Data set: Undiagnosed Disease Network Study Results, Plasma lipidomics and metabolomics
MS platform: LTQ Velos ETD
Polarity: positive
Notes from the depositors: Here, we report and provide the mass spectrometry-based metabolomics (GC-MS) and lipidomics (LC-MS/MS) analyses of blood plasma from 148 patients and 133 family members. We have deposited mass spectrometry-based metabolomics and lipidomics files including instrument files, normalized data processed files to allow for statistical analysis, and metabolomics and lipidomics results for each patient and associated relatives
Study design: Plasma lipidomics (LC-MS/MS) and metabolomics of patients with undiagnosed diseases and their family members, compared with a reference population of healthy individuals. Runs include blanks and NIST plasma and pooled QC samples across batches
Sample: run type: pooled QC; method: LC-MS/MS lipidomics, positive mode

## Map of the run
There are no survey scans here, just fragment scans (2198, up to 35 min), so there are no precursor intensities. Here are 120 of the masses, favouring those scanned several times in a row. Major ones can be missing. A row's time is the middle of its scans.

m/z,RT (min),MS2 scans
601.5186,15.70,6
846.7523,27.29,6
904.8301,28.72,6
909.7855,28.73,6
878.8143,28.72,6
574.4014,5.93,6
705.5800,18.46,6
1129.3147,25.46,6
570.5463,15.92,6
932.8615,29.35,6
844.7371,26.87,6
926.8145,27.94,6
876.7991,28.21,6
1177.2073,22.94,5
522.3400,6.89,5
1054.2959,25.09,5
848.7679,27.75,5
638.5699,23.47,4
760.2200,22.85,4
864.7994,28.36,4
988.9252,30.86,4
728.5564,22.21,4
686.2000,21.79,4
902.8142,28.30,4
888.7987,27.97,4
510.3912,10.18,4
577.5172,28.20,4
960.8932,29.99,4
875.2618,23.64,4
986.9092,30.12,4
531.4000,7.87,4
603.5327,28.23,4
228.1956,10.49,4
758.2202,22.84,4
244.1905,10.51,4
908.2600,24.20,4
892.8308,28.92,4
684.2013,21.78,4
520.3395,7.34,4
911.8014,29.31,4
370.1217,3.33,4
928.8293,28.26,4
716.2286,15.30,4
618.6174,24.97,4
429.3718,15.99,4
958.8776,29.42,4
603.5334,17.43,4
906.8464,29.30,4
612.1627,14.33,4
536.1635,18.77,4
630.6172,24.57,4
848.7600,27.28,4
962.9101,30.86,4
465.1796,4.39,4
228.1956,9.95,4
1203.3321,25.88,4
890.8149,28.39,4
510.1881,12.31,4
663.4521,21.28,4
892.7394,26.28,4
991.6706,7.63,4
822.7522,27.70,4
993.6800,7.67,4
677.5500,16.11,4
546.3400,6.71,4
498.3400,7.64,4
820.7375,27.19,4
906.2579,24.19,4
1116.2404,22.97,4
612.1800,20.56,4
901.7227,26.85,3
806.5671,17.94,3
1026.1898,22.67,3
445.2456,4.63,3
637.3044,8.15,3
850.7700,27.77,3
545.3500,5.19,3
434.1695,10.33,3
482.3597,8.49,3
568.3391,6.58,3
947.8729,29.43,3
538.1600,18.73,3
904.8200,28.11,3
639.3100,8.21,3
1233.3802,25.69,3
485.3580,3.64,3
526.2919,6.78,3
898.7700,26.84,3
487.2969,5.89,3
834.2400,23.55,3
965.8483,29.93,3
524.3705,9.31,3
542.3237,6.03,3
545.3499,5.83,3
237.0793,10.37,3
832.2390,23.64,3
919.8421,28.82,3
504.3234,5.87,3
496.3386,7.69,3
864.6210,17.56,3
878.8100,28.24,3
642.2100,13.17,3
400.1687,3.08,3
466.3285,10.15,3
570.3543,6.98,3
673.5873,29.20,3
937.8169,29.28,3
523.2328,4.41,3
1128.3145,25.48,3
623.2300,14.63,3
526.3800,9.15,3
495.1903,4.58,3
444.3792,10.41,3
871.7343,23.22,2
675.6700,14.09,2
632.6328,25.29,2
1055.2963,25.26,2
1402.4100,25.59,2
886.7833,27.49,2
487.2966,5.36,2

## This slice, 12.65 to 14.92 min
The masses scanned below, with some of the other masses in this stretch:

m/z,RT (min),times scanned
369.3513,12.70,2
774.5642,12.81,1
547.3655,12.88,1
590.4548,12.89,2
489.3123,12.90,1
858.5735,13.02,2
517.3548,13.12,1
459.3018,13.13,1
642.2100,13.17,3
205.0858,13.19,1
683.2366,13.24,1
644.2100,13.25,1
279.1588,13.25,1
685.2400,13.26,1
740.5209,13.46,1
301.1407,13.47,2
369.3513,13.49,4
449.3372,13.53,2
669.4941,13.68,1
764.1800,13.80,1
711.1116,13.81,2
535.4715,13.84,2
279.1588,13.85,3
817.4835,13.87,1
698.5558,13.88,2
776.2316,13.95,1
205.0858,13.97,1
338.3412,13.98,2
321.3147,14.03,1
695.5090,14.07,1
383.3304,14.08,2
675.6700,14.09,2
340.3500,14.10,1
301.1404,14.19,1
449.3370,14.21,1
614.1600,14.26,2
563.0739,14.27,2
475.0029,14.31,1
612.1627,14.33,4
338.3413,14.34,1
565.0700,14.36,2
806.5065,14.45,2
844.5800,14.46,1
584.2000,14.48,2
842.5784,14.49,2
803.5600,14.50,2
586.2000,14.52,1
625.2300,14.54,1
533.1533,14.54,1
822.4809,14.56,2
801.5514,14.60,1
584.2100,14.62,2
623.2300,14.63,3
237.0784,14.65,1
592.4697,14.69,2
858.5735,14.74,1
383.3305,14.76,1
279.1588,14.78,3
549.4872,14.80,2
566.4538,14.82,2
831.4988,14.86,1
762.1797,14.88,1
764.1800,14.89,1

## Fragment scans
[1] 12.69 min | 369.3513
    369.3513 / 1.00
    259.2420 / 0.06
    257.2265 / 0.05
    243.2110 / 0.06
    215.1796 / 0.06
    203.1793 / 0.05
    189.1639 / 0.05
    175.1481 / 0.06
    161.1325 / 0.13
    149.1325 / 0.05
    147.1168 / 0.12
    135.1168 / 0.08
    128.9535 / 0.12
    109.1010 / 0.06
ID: Tentatively Cholesterol, CC(C)CCCC(C)C1CCC2C3CC=C4CC(O)CCC4(C)C3CCC12C (C27H46O, [M+H-H2O]+). Estimated probability 0.61. Likely class: Steroids and steroid derivatives.
Annotated peaks:
369.3513 C27H45+ (precursor)
259.2420 C19H31+
257.2265 C19H29+
243.2110 C18H27+
215.1796 C16H23+
203.1793 C15H23+
189.1639 C14H21+
175.1481 C13H19+
161.1325 C12H17+
149.1325 C11H17+
147.1168 C11H15+
135.1168 C10H15+
109.1010 C8H13+
Chance of each structure for C27H46O [M+H-H2O]+:
Cholesterol, CC(C)CCCC(C)C1CCC2C3CC=C4CC(O)CCC4(C)C3CCC12C, p=61%
none of these, p=39%

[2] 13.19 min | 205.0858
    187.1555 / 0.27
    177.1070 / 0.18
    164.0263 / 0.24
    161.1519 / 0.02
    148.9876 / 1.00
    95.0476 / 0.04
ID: Ion formula probably C12H13O3+. This scan alone may not settle the call. Some main peaks are unassigned, so the spectrum may be mixed.

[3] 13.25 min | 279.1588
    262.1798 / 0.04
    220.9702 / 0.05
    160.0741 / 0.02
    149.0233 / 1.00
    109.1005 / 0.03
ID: Likely formula C16H22O4 ([M+H]+, ion C16H23O4+). Estimated probability 0.89.
Annotated peaks:
149.0233 C8H5O3+

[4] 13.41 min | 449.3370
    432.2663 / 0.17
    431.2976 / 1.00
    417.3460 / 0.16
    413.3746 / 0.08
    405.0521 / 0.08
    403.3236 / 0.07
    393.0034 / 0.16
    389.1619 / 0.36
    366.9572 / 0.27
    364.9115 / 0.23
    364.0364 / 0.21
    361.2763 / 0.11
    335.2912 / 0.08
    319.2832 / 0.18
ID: Ion formula probably C26H45N2O4+. This scan alone may not settle the call. Some main peaks are unassigned, so the spectrum may be mixed.

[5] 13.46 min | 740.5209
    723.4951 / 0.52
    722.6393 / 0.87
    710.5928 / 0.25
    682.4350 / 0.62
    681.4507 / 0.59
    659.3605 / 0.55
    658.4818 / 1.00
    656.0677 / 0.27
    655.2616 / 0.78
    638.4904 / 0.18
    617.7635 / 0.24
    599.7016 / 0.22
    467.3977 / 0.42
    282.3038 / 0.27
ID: Ion formula probably C41H75NO8P+.

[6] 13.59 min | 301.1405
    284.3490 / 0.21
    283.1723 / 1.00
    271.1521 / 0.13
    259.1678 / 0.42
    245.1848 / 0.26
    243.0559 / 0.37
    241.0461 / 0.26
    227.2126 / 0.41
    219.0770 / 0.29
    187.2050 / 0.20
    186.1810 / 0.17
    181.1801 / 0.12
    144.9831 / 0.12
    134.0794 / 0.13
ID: Ion formula C16H22NaO4+; adduct and structure open. Another ion of the same compound would help confirm this. Some main peaks are unassigned, so the spectrum may be mixed.

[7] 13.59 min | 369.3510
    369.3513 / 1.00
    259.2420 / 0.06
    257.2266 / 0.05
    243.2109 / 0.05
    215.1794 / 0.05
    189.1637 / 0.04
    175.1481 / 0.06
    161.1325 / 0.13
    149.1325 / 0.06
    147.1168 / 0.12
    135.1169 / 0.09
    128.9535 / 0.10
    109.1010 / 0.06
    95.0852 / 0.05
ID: Tentatively Cholesterol, CC(C)CCCC(C)C1CCC2C3CC=C4CC(O)CCC4(C)C3CCC12C (C27H46O, [M+H-H2O]+). Estimated probability 0.61.
Annotated peaks:
369.3513 C27H45+ (precursor)
259.2420 C19H31+
257.2266 C19H29+
243.2109 C18H27+
215.1794 C16H23+
189.1637 C14H21+
175.1481 C13H19+
161.1325 C12H17+
149.1325 C11H17+
147.1168 C11H15+
135.1169 C10H15+
109.1010 C8H13+
95.0852 C7H11+
Chance of each structure for C27H46O [M+H-H2O]+:
Cholesterol, CC(C)CCCC(C)C1CCC2C3CC=C4CC(O)CCC4(C)C3CCC12C, p=61%
none of these, p=39%

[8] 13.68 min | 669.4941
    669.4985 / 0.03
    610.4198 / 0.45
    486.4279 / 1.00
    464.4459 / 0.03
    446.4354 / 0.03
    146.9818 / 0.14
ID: Tentatively the lipid SM 30:1;O2 (C35H71N2O6P, [M+Na]+). Estimated probability 0.54.
Annotated peaks:
669.4985 C35H71N2NaO6P+ (precursor)
610.4198 C32H62NNaO6P+ loss of C3H9N
486.4279 C30H57NNaO2+
146.9818 C2H5NaO4P+

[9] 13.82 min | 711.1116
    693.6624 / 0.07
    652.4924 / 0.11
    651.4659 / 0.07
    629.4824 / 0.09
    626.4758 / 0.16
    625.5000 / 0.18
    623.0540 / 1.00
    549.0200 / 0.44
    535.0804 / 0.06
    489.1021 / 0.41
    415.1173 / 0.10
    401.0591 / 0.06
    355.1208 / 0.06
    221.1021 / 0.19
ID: Reads as siloxane background ion. This scan alone may not settle the call. Estimated probability 0.93.

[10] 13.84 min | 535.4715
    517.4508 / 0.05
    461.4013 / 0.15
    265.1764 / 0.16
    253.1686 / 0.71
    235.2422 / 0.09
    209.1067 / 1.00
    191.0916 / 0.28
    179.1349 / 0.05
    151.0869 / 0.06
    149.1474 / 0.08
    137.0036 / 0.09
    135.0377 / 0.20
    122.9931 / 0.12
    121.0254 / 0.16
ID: Ion formula C34H63O4+; adduct and structure open. This scan alone may not settle the call.

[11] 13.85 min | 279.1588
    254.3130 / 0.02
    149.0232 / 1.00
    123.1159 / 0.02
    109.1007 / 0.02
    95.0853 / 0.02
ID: [M+H]+ of C16H22O4; a weak lead is Dibutyl phthalate, CCCCOC(=O)c1ccccc1C(=O)OCCCC or something close to it. Estimated probability 0.52. Likely class: Benzene and substituted derivatives.
Annotated peaks:
149.0232 C8H5O3+

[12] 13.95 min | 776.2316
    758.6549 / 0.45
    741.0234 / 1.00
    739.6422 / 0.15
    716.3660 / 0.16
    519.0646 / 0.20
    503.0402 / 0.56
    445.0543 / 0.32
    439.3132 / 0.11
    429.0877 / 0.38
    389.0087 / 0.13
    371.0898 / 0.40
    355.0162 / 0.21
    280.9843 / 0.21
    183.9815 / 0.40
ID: Reads as siloxane background ion. This scan alone may not settle the call. Estimated probability 0.93.

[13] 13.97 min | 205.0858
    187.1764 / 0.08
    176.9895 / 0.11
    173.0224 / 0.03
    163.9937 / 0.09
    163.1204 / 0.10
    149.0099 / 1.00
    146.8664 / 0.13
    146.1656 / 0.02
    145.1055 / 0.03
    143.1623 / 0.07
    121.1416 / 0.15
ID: Ion formula probably C12H13O3+. This scan alone may not settle the call. Some main peaks are unassigned, so the spectrum may be mixed.

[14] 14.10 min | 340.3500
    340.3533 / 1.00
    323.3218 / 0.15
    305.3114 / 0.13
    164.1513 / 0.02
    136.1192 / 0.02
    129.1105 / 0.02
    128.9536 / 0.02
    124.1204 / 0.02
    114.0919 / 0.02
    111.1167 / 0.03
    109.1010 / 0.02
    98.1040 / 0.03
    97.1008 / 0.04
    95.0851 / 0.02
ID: Low-mass fragments fit 114.0919 C6H12NO+, 111.1167 C8H15+, 109.1010 C8H13+, 97.1008 C7H13+, 95.0851 C7H11+.

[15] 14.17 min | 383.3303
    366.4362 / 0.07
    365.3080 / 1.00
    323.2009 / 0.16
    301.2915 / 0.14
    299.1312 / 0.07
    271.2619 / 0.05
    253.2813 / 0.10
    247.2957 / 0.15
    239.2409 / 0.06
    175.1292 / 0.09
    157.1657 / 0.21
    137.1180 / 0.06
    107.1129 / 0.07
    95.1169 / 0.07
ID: Ion formula probably C27H43O+. This scan alone may not settle the call.

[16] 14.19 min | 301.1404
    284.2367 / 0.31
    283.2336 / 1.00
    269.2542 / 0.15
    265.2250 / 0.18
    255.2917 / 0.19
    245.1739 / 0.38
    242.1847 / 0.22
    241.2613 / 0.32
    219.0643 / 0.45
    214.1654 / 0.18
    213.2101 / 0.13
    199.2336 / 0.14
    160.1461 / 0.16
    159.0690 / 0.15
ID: Ion formula probably C16H22NaO4+.

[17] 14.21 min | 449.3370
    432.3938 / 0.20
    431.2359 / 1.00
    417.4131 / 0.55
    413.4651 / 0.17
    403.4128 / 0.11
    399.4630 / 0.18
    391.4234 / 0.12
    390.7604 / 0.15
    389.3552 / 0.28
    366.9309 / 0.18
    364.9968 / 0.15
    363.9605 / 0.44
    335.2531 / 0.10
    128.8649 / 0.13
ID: Ion formula probably C26H45N2O4+. This scan alone may not settle the call. Some main peaks are unassigned, so the spectrum may be mixed.

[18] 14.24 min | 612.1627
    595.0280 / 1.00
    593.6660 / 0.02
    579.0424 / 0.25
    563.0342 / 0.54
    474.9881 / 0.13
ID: Reads as siloxane background ion. This scan alone may not settle the call. Estimated probability 0.93.

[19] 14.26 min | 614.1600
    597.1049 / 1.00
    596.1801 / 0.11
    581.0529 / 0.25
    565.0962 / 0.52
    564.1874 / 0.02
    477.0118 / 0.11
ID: Reads as siloxane background ion. This scan alone may not settle the call. Estimated probability 0.93.

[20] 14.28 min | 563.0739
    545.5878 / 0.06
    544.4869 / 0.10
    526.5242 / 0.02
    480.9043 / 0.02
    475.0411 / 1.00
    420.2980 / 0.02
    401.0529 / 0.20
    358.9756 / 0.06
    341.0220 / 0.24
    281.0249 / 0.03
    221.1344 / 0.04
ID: Reads as siloxane background ion. This scan alone may not settle the call. Estimated probability 0.93.

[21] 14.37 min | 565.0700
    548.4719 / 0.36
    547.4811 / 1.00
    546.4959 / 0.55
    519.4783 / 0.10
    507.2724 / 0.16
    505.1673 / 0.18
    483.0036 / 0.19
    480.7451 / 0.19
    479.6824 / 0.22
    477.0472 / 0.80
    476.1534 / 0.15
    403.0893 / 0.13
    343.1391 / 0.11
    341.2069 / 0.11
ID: Reads as siloxane background ion. This scan alone may not settle the call. Estimated probability 0.93.

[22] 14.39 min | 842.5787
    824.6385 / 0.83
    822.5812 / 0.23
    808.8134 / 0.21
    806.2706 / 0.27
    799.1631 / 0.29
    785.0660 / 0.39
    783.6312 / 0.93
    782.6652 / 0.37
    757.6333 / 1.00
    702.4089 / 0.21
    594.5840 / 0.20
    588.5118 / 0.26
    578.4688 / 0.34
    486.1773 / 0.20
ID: Ion formula probably C50H76N5O6+. Another ion of the same compound would help confirm this. Some main peaks are unassigned, so the spectrum may be mixed.

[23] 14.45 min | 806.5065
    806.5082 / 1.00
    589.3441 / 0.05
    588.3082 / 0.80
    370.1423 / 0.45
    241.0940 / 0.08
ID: Likely formula C48H69N3O6 ([M+Na]+, ion C48H69N3NaO6+). This scan alone may not settle the call. Estimated probability 0.75.
Annotated peaks:
806.5082 C48H69N3NaO6+ (precursor)
241.0940 C12H14N2NaO2+

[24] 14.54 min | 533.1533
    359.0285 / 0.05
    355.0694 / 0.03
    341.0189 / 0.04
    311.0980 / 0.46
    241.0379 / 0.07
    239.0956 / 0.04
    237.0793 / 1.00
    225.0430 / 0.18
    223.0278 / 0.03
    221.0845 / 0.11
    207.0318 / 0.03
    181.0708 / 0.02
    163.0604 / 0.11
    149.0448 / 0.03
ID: Ranked ion formulas (unconfirmed): C20H29N4O11S+, score 0.38.

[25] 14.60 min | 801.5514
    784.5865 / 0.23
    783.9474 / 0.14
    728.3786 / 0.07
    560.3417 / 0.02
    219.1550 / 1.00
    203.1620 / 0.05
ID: Ion formula probably C48H73N4O6+. This scan alone may not settle the call. Some main peaks are unassigned, so the spectrum may be mixed.

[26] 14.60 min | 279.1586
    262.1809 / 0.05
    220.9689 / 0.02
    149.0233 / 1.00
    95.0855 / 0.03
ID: Likely formula C16H22O4 ([M+H]+, ion C16H23O4+). Estimated probability 0.98. Likely class: Benzene and substituted derivatives.
Annotated peaks:
149.0233 C8H5O3+

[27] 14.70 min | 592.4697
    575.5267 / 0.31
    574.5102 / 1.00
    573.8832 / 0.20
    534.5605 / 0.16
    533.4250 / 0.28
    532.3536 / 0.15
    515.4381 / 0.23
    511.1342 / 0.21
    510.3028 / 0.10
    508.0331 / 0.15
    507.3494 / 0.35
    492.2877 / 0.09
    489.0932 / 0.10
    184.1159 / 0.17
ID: Ion formula C32H67NO6P+; adduct and structure open. This scan alone may not settle the call. Some main peaks are unassigned, so the spectrum may be mixed.

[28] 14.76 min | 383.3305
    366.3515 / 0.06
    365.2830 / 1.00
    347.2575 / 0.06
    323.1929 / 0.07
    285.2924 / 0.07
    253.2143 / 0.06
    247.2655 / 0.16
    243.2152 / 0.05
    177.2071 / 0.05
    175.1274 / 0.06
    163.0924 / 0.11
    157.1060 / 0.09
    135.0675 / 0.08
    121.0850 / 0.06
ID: Ion formula probably C27H43O+. This scan alone may not settle the call.

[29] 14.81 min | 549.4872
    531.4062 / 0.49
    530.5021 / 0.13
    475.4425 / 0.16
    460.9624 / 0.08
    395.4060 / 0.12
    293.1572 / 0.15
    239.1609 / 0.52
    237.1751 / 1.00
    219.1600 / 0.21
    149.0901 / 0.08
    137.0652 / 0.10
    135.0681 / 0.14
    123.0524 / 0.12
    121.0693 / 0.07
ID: Ion formula C35H65O4+; adduct and structure open. This scan alone may not settle the call.

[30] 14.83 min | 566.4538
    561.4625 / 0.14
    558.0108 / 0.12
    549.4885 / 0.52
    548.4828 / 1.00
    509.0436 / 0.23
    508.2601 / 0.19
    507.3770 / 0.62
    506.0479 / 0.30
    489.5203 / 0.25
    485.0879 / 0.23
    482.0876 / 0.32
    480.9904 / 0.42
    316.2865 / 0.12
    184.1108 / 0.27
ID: Ion formula C30H65NO6P+; adduct and structure open. This scan alone may not settle the call.

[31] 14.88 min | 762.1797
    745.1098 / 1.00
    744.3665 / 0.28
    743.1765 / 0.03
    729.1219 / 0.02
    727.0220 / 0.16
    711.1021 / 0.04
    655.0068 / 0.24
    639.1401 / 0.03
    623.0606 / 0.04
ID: Reads as siloxane background ion. This scan alone may not settle the call. Estimated probability 0.93.

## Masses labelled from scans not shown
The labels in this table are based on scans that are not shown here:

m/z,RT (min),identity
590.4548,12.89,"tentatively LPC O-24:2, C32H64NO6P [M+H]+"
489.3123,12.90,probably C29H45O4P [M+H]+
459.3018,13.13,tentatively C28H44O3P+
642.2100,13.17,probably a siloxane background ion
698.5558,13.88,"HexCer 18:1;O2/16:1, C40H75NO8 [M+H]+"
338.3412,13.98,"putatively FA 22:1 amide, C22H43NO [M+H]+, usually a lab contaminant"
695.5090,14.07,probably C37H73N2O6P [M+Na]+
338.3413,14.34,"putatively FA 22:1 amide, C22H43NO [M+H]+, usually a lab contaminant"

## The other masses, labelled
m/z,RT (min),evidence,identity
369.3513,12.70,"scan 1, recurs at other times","tentatively Cholesterol, C27H46O [M+H-H2O]+ (perhaps background, or a peak's tail)"
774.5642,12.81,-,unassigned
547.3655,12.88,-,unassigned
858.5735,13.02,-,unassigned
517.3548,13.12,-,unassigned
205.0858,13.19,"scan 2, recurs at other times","tentatively C12H13O3+ (the spectrum may be mixed) (perhaps background, or a peak's tail)"
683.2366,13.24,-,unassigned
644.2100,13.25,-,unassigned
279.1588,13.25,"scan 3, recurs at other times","probably C16H22O4 [M+H]+ (perhaps background, or a peak's tail)"
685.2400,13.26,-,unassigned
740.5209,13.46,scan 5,tentatively C41H75NO8P+
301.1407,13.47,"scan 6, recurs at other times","probably C16H22NaO4+ (the spectrum may be mixed) (perhaps background, or a peak's tail)"
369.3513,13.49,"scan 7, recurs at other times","tentatively Cholesterol, C27H46O [M+H-H2O]+ (perhaps background, or a peak's tail)"
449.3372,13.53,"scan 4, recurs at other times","tentatively C26H45N2O4+ (the spectrum may be mixed) (perhaps background, or a peak's tail)"
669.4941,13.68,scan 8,"tentatively SM 30:1;O2, C35H71N2O6P [M+Na]+"
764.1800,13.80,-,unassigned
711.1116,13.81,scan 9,probably a siloxane background ion
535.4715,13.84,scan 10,probably C34H63O4+
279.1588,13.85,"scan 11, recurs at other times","tentatively Dibutyl phthalate or an isomer, C16H22O4 [M+H]+, usually a lab contaminant (perhaps background, or a peak's tail)"
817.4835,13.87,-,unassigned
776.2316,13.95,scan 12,probably a siloxane background ion
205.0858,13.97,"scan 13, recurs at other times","tentatively C12H13O3+ (the spectrum may be mixed) (perhaps background, or a peak's tail)"
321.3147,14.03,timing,"probably [M+H-NH3]+ of the molecule that gives 338.3412 (putatively FA 22:1 amide), usually a lab contaminant"
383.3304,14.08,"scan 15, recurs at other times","tentatively C27H43O+ (perhaps background, or a peak's tail)"
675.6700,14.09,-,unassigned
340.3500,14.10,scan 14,unassigned
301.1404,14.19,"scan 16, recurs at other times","tentatively C16H22NaO4+ (perhaps background, or a peak's tail)"
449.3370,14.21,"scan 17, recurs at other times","tentatively C26H45N2O4+ (the spectrum may be mixed) (perhaps background, or a peak's tail)"
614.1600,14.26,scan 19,probably a siloxane background ion
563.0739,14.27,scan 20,probably a siloxane background ion
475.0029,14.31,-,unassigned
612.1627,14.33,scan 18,probably a siloxane background ion
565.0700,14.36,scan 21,probably a siloxane background ion
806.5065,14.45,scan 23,probably C48H69N3O6 [M+Na]+
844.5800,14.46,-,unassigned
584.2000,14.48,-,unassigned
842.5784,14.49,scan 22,tentatively C50H76N5O6+ (the spectrum may be mixed)
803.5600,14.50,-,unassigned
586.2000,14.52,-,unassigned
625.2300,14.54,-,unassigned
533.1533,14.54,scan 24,unassigned
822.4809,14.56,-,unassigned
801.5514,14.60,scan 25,tentatively C48H73N4O6+ (the spectrum may be mixed)
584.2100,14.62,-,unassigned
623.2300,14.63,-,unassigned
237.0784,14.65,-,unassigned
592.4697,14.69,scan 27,probably C32H67NO6P+ (the spectrum may be mixed)
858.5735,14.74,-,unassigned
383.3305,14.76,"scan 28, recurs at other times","tentatively C27H43O+ (perhaps background, or a peak's tail)"
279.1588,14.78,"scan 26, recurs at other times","probably C16H22O4 [M+H]+ (perhaps background, or a peak's tail)"
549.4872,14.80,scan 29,probably C35H65O4+
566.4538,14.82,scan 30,probably C30H65NO6P+
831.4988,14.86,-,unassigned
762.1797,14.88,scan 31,probably a siloxane background ion
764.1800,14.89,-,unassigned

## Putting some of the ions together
- At 13.98 min, 2 masses probably come from one molecule, putatively FA 22:1 amide (C22H43NO), usually a lab contaminant: 338.3412 [M+H]+ and 321.3147 [M+H-NH3]+.